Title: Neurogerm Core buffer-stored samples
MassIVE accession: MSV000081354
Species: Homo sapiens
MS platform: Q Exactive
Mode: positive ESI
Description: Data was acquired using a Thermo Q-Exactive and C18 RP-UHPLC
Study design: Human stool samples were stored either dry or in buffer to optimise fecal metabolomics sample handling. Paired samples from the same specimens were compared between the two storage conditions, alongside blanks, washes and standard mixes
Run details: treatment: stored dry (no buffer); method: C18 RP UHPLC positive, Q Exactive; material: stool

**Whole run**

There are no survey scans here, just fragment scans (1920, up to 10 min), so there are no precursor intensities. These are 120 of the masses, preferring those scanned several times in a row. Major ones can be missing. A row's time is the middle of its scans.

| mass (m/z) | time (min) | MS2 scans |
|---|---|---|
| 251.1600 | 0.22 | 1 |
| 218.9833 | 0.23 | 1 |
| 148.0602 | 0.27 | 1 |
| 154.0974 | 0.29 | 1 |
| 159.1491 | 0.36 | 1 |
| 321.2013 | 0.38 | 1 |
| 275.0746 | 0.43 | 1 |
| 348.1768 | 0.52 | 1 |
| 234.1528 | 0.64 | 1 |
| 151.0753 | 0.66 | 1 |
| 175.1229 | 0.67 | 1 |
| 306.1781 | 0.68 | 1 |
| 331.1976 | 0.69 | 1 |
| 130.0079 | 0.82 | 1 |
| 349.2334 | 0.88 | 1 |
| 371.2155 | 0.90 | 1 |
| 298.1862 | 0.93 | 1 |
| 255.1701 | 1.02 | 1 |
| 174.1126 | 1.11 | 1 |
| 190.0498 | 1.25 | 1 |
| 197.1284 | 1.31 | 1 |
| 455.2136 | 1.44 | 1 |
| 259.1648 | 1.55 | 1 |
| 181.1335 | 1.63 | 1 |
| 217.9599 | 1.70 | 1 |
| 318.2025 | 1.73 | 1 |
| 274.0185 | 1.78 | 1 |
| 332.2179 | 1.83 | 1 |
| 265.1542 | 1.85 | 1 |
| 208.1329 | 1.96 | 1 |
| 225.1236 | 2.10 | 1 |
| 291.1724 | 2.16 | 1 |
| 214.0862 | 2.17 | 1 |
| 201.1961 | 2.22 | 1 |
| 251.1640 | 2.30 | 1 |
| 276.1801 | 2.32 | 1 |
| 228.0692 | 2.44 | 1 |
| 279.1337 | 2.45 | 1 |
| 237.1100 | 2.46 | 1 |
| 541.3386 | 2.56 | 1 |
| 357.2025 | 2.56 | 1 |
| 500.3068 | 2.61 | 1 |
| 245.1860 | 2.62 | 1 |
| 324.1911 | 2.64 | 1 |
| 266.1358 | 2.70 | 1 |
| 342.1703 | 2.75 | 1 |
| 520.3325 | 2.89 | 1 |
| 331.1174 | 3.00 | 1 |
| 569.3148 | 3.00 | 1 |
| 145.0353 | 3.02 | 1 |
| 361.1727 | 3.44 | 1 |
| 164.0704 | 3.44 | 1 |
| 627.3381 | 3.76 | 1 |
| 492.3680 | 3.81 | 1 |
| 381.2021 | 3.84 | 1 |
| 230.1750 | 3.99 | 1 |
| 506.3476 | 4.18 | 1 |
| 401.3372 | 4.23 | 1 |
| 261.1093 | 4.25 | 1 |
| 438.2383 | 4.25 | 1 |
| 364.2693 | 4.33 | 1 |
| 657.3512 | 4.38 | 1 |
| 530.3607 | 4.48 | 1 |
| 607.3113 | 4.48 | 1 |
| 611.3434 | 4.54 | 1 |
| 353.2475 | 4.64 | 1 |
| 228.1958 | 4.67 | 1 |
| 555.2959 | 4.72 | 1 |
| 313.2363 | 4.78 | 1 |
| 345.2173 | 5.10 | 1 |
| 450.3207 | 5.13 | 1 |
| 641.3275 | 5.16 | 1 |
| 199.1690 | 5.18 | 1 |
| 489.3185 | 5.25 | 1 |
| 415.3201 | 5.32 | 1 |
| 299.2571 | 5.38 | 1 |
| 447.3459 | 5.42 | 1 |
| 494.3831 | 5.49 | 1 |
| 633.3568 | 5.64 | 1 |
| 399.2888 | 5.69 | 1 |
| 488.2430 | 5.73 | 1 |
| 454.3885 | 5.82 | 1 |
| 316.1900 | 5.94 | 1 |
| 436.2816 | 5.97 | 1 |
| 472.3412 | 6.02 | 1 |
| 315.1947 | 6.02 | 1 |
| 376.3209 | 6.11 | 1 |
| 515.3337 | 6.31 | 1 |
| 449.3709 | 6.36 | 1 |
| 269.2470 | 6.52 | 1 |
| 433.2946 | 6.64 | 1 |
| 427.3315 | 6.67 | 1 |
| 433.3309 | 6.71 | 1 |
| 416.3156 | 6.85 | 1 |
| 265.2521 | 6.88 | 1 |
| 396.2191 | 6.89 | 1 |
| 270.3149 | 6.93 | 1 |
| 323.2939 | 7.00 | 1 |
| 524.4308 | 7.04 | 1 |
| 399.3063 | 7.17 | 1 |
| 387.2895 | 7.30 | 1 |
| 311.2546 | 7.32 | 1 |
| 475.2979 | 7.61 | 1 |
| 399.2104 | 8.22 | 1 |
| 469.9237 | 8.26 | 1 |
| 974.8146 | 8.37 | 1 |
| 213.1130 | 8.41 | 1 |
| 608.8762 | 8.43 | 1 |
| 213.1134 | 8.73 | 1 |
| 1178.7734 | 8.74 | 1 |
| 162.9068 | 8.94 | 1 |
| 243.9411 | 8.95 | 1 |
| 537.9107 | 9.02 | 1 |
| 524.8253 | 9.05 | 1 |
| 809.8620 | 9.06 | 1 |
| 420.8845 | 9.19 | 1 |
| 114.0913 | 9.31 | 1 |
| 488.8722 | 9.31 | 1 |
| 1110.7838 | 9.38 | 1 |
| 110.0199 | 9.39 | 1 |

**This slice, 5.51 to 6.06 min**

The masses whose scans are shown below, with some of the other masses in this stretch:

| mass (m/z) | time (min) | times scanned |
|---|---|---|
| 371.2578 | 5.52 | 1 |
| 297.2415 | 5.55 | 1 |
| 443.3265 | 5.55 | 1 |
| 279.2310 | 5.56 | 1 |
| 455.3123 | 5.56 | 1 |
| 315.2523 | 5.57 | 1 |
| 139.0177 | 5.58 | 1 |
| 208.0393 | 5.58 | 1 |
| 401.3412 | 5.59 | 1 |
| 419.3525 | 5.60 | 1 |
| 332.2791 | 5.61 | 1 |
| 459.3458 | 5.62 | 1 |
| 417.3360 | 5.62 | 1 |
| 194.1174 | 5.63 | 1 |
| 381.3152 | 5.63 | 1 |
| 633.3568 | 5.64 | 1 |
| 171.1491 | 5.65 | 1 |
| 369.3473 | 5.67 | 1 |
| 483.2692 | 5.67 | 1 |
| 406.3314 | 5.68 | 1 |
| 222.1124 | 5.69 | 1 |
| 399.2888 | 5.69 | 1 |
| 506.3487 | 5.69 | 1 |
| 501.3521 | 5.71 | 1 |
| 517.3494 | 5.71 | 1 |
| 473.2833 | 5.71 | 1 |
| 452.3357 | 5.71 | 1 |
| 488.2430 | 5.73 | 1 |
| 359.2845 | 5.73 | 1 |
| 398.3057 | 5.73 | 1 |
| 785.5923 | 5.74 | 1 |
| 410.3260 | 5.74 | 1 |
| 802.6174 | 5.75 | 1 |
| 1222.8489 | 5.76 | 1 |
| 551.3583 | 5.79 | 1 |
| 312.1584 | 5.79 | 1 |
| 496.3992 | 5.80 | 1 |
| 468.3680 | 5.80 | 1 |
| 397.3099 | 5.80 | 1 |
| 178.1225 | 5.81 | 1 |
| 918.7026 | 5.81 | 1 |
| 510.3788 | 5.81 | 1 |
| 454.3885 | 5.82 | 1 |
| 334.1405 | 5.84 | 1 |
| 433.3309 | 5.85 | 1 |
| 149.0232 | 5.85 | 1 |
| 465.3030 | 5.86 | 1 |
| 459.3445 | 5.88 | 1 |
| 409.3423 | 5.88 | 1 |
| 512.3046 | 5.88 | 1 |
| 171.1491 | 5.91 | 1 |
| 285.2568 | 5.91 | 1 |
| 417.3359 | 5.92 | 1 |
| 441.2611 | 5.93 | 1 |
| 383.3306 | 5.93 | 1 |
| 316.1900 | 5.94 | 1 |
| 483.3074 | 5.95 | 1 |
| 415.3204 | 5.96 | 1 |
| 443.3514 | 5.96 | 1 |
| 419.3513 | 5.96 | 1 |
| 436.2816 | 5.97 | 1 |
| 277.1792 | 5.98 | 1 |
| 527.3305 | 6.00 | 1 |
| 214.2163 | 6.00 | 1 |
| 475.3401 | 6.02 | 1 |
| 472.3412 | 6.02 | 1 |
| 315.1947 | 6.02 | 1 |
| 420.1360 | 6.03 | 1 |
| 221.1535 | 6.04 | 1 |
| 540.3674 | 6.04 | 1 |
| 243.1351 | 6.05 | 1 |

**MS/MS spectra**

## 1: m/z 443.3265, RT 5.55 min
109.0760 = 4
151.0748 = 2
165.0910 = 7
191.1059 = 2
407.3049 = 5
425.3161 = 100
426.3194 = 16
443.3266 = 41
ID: Neutral losses: H2O to 425.3161. Tentative composition C27H43N2O3+. This scan alone may not settle the call. Estimated probability 0.69.

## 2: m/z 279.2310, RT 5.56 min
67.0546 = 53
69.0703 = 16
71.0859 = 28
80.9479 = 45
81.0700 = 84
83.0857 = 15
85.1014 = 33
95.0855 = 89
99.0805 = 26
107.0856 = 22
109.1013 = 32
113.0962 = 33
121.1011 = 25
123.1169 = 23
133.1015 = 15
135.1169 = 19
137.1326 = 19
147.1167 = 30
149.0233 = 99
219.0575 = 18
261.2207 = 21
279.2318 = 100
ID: Neutral losses: H2O to 261.2207. The ion is C18H31O2+. Estimated probability 1.00.

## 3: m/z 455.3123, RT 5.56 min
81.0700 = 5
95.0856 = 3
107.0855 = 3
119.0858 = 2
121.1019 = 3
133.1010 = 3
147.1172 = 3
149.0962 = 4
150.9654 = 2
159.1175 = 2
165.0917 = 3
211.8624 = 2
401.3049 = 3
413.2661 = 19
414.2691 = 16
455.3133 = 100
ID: Neutral losses: C3H6 to 413.2661. Small ions: 165.0917 C10H13O2+, 149.0962 C10H13O+, 133.1010 C10H13+, 95.0856 C7H11+, 81.0700 C6H9+.

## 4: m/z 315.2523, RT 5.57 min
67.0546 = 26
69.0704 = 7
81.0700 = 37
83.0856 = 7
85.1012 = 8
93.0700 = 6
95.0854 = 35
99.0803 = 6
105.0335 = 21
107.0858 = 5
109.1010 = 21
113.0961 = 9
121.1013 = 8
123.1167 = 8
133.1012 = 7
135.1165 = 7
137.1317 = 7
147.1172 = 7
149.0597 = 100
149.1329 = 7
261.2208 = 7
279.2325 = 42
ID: Neutral losses: 2 H2O to 279.2325. Assigned ions: 279.2325 C18H31O2+, 95.0854 C7H11+, 81.0700 C6H9+. C18H35O4+; most likely C18H34O4 as [M+H]+. No structure assigned. Estimated probability 0.75. Class: Fatty Acyls.

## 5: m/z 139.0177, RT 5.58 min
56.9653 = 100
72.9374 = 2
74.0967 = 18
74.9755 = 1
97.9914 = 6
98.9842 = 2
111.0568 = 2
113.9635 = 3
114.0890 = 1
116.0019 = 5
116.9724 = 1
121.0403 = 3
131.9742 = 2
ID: Likely inorganic or metal-containing ion. Estimated probability 0.80.

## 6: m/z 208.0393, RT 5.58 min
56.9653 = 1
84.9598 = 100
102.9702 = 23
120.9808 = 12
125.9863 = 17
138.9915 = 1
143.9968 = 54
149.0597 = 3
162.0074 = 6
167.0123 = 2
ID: Reads as calcium adduct ion (CaC7H10N3O2+). Estimated probability 0.80.

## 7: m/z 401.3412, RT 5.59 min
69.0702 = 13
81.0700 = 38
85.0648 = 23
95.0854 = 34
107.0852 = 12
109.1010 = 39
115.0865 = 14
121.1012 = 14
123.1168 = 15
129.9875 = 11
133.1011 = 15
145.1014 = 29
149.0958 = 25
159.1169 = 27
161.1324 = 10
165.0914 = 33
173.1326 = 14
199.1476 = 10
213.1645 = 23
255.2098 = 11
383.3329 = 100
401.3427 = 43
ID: The ion is C27H45O2+. Estimated probability 1.00. Class: Steroids and steroid derivatives.

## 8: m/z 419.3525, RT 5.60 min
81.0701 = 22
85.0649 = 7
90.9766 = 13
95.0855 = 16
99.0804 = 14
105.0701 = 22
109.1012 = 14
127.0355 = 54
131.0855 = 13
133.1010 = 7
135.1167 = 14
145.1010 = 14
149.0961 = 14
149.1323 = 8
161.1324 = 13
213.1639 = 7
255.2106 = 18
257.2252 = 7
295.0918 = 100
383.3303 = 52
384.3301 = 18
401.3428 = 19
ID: Neutral losses: H2O to 401.3428, 2 H2O to 383.3303. C27H47O3+; most likely C27H46O3 as [M+H]+. No structure assigned. Estimated probability 0.74.
Possible structures for C27H46O3 [M+H]+ (probability): cholest-5-ene-3beta,7alpha,26-triol, CC(CO)CCCC(C)C1CCC2C3C(O)C=C4CC(O)CCC4(C)C3CCC12C 0.10 | 7alpha,25-dihydroxycholesterol, CC(CCCC(C)(C)O)C1CCC2C3C(O)C=C4CC(O)CCC4(C)C3CCC12C 0.08 | 20,22-dihydroxycholesterol, CC(C)CCC(O)C(C)(O)C1CCC2C3CC=C4CC(O)CCC4(C)C3CCC21C 0.06 | 24S,25-dihydroxycholesterol, CC(CCC(O)C(C)(C)O)C1CCC2C3CC=C4CC(O)CCC4(C)C3CCC12C 0.04 | other 0.72

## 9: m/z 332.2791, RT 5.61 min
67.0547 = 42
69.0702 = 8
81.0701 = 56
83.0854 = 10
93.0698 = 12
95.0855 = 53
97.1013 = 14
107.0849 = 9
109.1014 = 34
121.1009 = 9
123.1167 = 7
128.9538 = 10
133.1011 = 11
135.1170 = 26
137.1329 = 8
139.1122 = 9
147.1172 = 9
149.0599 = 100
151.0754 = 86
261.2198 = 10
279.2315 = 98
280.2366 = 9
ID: Elutes with scan 4, and together they fit one molecule, C18H34O4, as [M+H]+ there and [M+NH4]+ here. The ion is then C18H38NO4+.

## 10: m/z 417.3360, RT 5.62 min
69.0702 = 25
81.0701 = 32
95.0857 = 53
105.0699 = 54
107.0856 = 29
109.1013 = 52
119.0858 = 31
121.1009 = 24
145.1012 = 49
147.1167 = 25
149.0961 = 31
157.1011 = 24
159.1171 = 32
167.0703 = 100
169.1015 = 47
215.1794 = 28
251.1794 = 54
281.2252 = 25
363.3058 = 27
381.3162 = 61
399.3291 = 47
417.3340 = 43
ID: The ion is C27H45O3+. Estimated probability 1.00. Class: Steroids and steroid derivatives.
Possible structures (probability): Calcitriol, C=C1C(=CC=C2CCCC3(C)C2CCC3C(C)CCCC(C)(C)O)CC(O)CC1O as [M+H]+ 0.19 | epoxy-7alpha-hydroxycholesterol, CC(CCC1OC1(C)C)C1CCC2C3C(O)C=C4CC(O)CCC4(C)C3CCC12C as [M+H]+ 0.09 | cholest-5-ene-1beta,3beta,16beta,22-tetrol, CC(C)CCC(O)C(C)C1C(O)CC2C3CC=C4CC(O)CC(O)C4(C)C3CCC21C as [M+H-H2O]+ 0.04 | Secalciferol, C=C1CCC(O)CC1=CC=C1CCCC2(C)C1CCC2C(C)CCC(O)C(C)(C)O as [M+H]+ 0.04 | other 0.64

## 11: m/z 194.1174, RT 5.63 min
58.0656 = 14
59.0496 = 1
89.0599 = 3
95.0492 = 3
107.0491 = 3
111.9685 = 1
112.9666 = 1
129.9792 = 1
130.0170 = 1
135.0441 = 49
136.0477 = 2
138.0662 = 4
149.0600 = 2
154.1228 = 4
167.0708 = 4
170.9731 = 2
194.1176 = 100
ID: Neutral losses: C3H9N to 135.0441. Peaks explained: 135.0441 C8H7O2+, 107.0491 C7H7O+, 95.0492 C6H7O+, 58.0656 C3H8N+. Tentatively (4-carboxyphenyl)methyl-trimethylazanium, C[N+](C)(C)Cc1ccc(C(=O)O)cc1 (C11H16NO2, [M]+). Estimated probability 0.56.
Possible structures for C11H16NO2 [M]+ (probability): (4-carboxyphenyl)methyl-trimethylazanium, C[N+](C)(C)Cc1ccc(C(=O)O)cc1 0.56 | (3-carboxyphenyl)methyl-trimethylazanium, C[N+](C)(C)Cc1cccc(C(=O)O)c1 0.06 | other 0.38

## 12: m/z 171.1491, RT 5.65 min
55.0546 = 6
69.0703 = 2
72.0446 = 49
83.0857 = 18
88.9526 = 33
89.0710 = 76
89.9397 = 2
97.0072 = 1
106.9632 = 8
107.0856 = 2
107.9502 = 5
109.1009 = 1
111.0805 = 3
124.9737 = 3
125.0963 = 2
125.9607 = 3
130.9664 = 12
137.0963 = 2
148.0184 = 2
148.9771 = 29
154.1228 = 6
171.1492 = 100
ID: The ion is C9H19N2O+. Estimated probability 0.96.
Possible structures for C9H18N2O [M+H]+ (probability): 3-Cyclohexyl-1,1-dimethylurea, CN(C)C(=O)NC1CCCCC1 0.38 | other 0.62

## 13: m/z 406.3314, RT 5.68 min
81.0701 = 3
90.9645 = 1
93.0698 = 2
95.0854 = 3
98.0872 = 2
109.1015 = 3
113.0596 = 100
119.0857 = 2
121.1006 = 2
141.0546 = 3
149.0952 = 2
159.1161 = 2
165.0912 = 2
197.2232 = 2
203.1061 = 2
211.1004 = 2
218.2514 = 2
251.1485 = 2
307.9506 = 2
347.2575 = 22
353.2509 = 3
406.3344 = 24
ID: Neutral losses: C3H9N to 347.2575. C25H44NO3+; most likely C25H44NO3 as [M]+. No structure assigned. Estimated probability 0.71.

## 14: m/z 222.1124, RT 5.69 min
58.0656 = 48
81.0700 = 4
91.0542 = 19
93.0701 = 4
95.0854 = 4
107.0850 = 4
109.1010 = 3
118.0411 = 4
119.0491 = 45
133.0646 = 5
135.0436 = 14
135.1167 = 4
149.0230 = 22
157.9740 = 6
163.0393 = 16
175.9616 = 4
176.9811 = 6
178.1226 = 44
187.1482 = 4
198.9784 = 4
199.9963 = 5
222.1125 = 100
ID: The ion is C12H16NO3+. Estimated probability 1.00.
Possible structures for C12H16NO3 [M]+ (probability): C[N+](C)(C)CC(=O)c1ccc(C(=O)O)cc1 (in silico) 0.09 | C[N+](C)(C)C(C(=O)O)C(=O)c1ccccc1 (in silico) 0.07 | other 0.84

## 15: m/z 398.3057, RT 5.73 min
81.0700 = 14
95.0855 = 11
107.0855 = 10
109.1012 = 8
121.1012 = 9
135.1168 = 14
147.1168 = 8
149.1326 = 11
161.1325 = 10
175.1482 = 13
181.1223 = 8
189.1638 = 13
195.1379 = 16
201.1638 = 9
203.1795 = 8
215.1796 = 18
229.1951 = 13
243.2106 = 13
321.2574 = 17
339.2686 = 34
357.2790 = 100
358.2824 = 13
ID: Assigned ions: 357.2790 C24H37O2+, 339.2686 C24H35O+, 321.2574 C24H33+, 215.1796 C16H23+. Tentative composition C26H40NO2+. Estimated probability 0.65.
Possible structures for C26H43NO4 [M+H-2H2O]+ (probability): CC(=O)NC1CC2CC(O)CCC2(C)C2CCC3(C)C(C(C)CCC(=O)O)CCC3C12 0.10 | CC(=O)NC1CCC2(C)C(C1)CC(O)C1C2CCC2(C)C(C(C)CCC(=O)O)CCC12 (in silico) 0.07 | other 0.83

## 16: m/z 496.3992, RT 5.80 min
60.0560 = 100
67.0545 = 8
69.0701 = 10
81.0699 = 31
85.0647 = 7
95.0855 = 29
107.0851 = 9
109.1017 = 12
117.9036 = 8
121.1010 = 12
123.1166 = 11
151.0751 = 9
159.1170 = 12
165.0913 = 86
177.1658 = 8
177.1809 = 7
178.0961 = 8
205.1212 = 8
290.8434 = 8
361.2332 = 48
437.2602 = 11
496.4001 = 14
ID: Tentative composition C29H54NO5+. Estimated probability 0.55.
Possible structures for C29H50O5 [M+NH4]+ (probability): CCC(O)C(O)CCC(C)(O)CCCC(C)CCCC1(C)CCc2c(C)c(O)c(C)c(C)c2O1 0.08 | Cc1c(C)c2c(c(C)c1O)CCC(C)(CCCC(C)CCCC(C)(O)CCC(O)C(C)(C)O)O2 0.06 | other 0.86

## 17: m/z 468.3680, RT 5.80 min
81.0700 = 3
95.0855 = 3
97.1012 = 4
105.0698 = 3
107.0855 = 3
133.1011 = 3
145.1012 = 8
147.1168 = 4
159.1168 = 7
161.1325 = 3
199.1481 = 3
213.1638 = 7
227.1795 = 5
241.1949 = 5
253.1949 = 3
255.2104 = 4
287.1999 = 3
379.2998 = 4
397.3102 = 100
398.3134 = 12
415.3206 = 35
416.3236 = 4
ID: Fragment formulas: 415.3206 C27H43O3+, 397.3102 C27H41O2+, 241.1949 C18H25+, 213.1638 C16H21+, 159.1168 C12H15+, 145.1012 C11H13+. Neutral formula C27H46O5 ([M+NH4]+); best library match trihydroxycholestanoic acid, SMILES C1C(O)C2C(CC(O)C3(C)C(C(C)CCCC(C)C(=O)O)CCC23)C2(C)CCC(O)CC12. Stereochemistry is not determined. Compound class: Lipids and lipid-like molecules / Steroids and steroid derivatives.

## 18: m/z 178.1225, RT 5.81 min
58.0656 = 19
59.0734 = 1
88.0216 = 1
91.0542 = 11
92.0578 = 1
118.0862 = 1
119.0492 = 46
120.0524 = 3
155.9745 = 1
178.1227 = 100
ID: Assigned ions: 119.0492 C8H7O+, 58.0656 C3H8N+. The ion is C11H16NO+. Estimated probability 1.00. Class: Benzene and substituted derivatives.
Possible structures for C11H16NO [M]+ (probability): (3-formylphenyl)methyl-trimethylazanium, C[N+](C)(C)Cc1cccc(C=O)c1 0.34 | (2-formylphenyl)methyl-trimethylazanium, C[N+](C)(C)Cc1ccccc1C=O 0.27 | trimethyl(phenacyl)azanium, C[N+](C)(C)CC(=O)c1ccccc1 0.16 | (4-formylphenyl)methyl-trimethylazanium, C[N+](C)(C)Cc1ccc(C=O)cc1 0.04 | other 0.19

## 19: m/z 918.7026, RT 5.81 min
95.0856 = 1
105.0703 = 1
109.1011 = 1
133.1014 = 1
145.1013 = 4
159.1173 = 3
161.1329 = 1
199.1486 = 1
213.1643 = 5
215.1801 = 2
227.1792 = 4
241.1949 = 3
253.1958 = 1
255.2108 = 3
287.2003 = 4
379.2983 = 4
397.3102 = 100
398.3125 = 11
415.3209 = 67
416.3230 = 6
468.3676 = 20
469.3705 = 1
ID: Elutes with scan 17, and together they fit one molecule, C27H46O5, as [M+NH4]+ there and [2M+NH4]+ here. [2M+NH4]+ of C27H46O5, probably trihydroxycholestanoic acid, CC(CCCC(C)C1CCC2C3C(O)CC4CC(O)CCC4(C)C3CC(O)C12C)C(=O)O. Estimated probability 0.71. Class: Steroids and steroid derivatives. This ion alone may not settle the call.

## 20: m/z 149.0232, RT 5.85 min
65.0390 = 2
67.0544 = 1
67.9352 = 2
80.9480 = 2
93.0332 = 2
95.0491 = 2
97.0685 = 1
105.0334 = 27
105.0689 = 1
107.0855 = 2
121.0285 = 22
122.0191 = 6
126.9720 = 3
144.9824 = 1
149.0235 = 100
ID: Fragments: 121.0285 C7H5O2+, 105.0334 C7H5O+. The ion is C8H5O3+. Estimated probability 0.99.

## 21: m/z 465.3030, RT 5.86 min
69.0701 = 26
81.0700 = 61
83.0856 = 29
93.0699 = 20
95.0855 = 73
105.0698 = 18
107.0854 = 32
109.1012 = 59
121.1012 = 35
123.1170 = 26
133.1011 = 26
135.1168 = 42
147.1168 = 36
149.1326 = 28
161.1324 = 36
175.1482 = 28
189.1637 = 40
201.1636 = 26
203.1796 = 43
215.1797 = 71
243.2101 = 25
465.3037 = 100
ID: C27H45O4S+; most likely C27H48O6S as [M+H-2H2O]+. No structure assigned. Estimated probability 0.89. Class: Steroids and steroid derivatives.
Possible structures (probability): CC(CCCC(C)C1CCC2C3C(O)CC4CC(O)CCC4(C)C3CCC12C)COS(=O)(=O)O as [M+H-2H2O]+ (in silico) 0.10 | CC(C)=CCCC(C)C1CCC2C3CC=C4CC(OS(=O)(=O)O)CCC4(C)C3CCC12C as [M+H]+ 0.07 | CC(C)C(CCC(C)C1CCC2C3C(O)CC4CC(O)CCC4(C)C3CCC12C)OS(=O)(=O)O as [M+H-2H2O]+ 0.05 | other 0.78

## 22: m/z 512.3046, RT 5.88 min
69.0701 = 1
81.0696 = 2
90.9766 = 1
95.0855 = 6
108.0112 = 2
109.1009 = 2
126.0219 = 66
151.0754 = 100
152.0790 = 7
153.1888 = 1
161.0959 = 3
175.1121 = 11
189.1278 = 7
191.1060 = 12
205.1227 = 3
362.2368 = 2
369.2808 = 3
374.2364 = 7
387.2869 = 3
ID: C27H46NO6S+; most likely C27H45NO6S as [M+H]+. No structure assigned. Estimated probability 0.84.
Possible structures for C27H45NO6S [M+H]+ (probability): Cc1c(O)cc2c(c1C)OC(C)(CCCC(C)CCCC(C)CCC(=O)NCCS(=O)(=O)O)CC2 (in silico) 0.17 | other 0.83

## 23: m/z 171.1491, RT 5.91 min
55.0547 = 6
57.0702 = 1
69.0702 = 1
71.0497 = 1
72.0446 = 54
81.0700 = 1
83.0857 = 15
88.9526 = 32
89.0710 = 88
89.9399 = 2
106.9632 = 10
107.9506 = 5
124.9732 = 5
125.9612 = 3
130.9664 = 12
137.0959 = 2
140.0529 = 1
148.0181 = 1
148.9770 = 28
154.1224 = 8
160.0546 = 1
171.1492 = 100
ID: The ion is C9H19N2O+. Estimated probability 0.96.
Possible structures for C9H18N2O [M+H]+ (probability): 3-Cyclohexyl-1,1-dimethylurea, CN(C)C(=O)NC1CCCCC1 0.37 | other 0.63

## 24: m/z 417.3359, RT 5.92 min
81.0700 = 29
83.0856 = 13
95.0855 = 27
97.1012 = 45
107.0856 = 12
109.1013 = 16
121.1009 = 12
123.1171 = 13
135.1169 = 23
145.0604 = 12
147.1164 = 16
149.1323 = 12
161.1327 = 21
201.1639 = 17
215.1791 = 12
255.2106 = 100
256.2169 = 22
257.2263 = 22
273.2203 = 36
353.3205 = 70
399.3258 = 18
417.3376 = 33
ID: Peaks explained: 353.3205 C26H41+, 273.2203 C19H29O+, 255.2106 C19H27+, 97.1012 C7H13+, 95.0855 C7H11+, 81.0700 C6H9+. The ion is C27H45O3+. Estimated probability 1.00.

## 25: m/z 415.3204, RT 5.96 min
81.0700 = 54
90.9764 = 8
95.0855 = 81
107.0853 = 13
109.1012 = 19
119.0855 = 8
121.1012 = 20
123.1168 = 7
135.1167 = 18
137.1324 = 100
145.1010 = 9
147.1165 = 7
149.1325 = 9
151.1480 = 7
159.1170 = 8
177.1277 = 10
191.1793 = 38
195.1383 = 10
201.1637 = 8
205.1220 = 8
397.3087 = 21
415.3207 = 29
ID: C27H43O3+; most likely C27H42O3 as [M+H]+. No structure assigned. Estimated probability 0.79.

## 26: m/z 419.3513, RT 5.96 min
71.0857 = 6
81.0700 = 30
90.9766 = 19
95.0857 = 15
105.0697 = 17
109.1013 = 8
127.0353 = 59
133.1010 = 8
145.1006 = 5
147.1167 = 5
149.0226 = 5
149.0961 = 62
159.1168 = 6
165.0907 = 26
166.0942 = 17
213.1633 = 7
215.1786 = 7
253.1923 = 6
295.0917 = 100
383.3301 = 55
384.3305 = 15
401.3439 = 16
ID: Neutral losses: 2 H2O to 383.3301. Fragments: 383.3301 C27H43O+, 149.0961 C10H13O+, 81.0700 C6H9+. C27H47O3+; most likely C27H46O3 as [M+H]+. No structure assigned.

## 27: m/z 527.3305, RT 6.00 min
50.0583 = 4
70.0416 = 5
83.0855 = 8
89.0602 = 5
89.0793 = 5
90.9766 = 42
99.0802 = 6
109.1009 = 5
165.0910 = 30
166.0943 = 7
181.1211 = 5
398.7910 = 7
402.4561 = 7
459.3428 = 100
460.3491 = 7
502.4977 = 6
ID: Small ions: 109.1009 C8H13+, 83.0855 C6H11+.

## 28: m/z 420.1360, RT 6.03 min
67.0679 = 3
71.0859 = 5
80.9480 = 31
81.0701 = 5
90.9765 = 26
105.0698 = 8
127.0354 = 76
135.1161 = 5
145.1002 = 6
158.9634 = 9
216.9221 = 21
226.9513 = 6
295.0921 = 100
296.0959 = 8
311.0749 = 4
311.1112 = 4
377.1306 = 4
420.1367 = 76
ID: Dolutegravir, CC1CCOC2Cn3cc(C(=O)NCc4ccc(F)cc4F)c(=O)c(O)c3C(=O)N12 or a close isomer (C20H19F2N3O5, [M+H]+). Estimated probability 0.99. Class: Pyridines and derivatives.
Possible structures for C20H19F2N3O5 [M+H]+ (probability): Dolutegravir, CC1CCOC2Cn3cc(C(=O)NCc4ccc(F)cc4F)c(=O)c(O)c3C(=O)N12 0.47 | COc1c2n(cc(C(=O)NCc3ccc(F)cc3F)c1=O)CC1OCC(C)N1C2=O 0.04 | other 0.49

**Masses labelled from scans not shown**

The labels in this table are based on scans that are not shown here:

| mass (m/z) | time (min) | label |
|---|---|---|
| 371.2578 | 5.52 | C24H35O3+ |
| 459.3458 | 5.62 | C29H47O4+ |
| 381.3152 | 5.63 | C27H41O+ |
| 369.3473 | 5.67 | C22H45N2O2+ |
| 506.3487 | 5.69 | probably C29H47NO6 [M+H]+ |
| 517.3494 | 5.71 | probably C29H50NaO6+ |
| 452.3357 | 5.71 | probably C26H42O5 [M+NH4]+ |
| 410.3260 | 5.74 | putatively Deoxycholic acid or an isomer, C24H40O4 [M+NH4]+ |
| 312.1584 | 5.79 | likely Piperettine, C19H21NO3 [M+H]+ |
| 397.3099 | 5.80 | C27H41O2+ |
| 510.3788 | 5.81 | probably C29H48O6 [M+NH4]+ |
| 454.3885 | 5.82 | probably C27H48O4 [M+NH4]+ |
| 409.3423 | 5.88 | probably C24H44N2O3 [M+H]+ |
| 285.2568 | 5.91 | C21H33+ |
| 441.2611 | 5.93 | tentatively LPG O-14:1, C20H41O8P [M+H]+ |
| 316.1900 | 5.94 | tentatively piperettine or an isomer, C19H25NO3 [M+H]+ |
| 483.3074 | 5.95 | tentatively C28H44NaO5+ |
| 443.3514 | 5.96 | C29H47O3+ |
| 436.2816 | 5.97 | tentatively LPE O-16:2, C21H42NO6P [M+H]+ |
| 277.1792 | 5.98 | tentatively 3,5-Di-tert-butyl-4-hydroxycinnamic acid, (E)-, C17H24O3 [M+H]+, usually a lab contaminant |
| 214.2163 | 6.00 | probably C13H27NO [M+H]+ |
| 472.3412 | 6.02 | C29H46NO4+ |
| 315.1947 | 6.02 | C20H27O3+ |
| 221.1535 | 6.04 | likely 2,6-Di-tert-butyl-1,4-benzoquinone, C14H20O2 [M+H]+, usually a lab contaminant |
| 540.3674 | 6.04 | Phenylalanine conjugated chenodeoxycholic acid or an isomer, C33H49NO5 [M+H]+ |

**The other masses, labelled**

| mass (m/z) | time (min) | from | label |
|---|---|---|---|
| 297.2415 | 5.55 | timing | probably [M+H-H2O]+ of the molecule that gives 315.2523 (C18H34O4) |
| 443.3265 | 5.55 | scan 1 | tentatively C27H43N2O3+ |
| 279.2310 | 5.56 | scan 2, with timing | probably [M+H-2H2O]+ of the molecule that gives 315.2523 (C18H34O4) |
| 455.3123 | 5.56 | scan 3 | unlabelled |
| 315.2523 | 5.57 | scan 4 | probably C18H34O4 [M+H]+ |
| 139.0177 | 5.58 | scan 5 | probably an inorganic or metal-containing ion |
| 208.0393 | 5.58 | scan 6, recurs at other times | probably a calcium adduct ion (perhaps background, or a peak's tail) |
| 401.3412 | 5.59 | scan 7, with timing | probably [M+H-H2O]+ of the molecule that gives 419.3525 (C27H46O3) |
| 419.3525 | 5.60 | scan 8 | probably C27H46O3 [M+H]+ |
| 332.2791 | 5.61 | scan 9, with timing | probably [M+NH4]+ of the molecule that gives 315.2523 (C18H34O4) |
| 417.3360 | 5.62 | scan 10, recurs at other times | C27H45O3+ (perhaps background, or a peak's tail) |
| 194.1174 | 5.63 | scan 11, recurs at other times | tentatively (4-carboxyphenyl)methyl-trimethylazanium, C11H16NO2 [M]+, usually a lab contaminant (perhaps background, or a peak's tail) |
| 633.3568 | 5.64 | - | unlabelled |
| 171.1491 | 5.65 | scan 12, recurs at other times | C9H19N2O+ (perhaps background, or a peak's tail) |
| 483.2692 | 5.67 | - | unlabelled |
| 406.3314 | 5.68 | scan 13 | probably C25H44NO3 [M]+ |
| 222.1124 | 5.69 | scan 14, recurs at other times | C12H16NO3+ (perhaps background, or a peak's tail) |
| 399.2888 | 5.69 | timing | probably [M+H-2H2O]+ of the molecule that gives 452.3357 (C26H42O5) |
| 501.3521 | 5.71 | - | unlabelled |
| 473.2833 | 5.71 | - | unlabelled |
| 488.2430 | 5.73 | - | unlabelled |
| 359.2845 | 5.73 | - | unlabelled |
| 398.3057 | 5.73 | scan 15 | tentatively C26H40NO2+ |
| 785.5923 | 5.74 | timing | probably [2M+H]+ of the molecule that gives 410.3260 (putatively Deoxycholic acid or an isomer) |
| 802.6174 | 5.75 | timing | probably [2M+NH4]+ of the molecule that gives 410.3260 (putatively Deoxycholic acid or an isomer) |
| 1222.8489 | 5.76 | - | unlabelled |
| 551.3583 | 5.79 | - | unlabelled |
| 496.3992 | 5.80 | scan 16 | tentatively C29H54NO5+ |
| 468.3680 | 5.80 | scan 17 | putatively trihydroxycholestanoic acid, C27H46O5 [M+NH4]+ |
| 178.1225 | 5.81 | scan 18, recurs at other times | C11H16NO+ (perhaps background, or a peak's tail) |
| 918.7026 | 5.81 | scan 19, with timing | probably [2M+NH4]+ of the molecule that gives 468.3680 (putatively trihydroxycholestanoic acid) |
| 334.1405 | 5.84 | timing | probably [M+Na]+ of the molecule that gives 312.1584 (likely Piperettine) |
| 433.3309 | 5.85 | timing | probably [M+H-H2O]+ of the molecule that gives 468.3680 (putatively trihydroxycholestanoic acid) |
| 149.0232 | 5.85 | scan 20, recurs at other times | C8H5O3+ (perhaps background, or a peak's tail) |
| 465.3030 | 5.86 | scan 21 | probably C27H48O6S [M+H-2H2O]+ |
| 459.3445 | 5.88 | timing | probably [M+Na]+ of the molecule that gives 454.3885 (C27H48O4) |
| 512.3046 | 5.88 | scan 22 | probably C27H45NO6S [M+H]+ |
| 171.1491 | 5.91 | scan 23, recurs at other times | C9H19N2O+ (perhaps background, or a peak's tail) |
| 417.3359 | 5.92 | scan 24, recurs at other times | C27H45O3+ (perhaps background, or a peak's tail) |
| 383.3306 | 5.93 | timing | probably [M+H-2H2O]+ of the molecule that gives 419.3513 (C27H46O3) |
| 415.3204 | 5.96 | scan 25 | probably C27H42O3 [M+H]+ |
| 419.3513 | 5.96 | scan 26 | probably C27H46O3 [M+H]+ |
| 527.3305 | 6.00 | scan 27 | unlabelled |
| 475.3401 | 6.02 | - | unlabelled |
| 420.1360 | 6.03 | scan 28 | Dolutegravir or an isomer, C20H19F2N3O5 [M+H]+ |
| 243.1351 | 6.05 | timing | probably [M+Na]+ of the molecule that gives 221.1535 (likely 2,6-Di-tert-butyl-1,4-benzoquinone), usually a lab contaminant |

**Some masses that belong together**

- At 5.57 min, 4 masses probably come from one molecule, C18H34O4: 315.2523 [M+H]+, 332.2791 [M+NH4]+, 297.2415 [M+H-H2O]+ and 279.2310 [M+H-2H2O]+.
- At 5.60 min, 2 masses probably come from one molecule, C27H46O3: 419.3525 [M+H]+ and 401.3412 [M+H-H2O]+.
- At 5.71 min, 2 masses probably come from one molecule, C26H42O5: 452.3357 [M+NH4]+ and 399.2888 [M+H-2H2O]+.
- At 5.74 min, 3 masses probably come from one molecule, putatively Deoxycholic acid or an isomer (C24H40O4): 410.3260 [M+NH4]+, 785.5923 [2M+H]+ and 802.6174 [2M+NH4]+.
- At 5.79 min, 2 masses probably come from one molecule, likely Piperettine (C19H21NO3): 312.1584 [M+H]+ and 334.1405 [M+Na]+.
- At 5.80 min, 3 masses probably come from one molecule, putatively trihydroxycholestanoic acid (C27H46O5): 468.3680 [M+NH4]+, 433.3309 [M+H-H2O]+ and 918.7026 [2M+NH4]+.
- At 5.82 min, 2 masses probably come from one molecule, C27H48O4: 454.3885 [M+NH4]+ and 459.3445 [M+Na]+.
- At 5.96 min, 2 masses probably come from one molecule, C27H46O3: 419.3513 [M+H]+ and 383.3306 [M+H-2H2O]+.
- At 6.04 min, 2 masses probably come from one molecule, likely 2,6-Di-tert-butyl-1,4-benzoquinone (C14H20O2), usually a lab contaminant: 221.1535 [M+H]+ and 243.1351 [M+Na]+.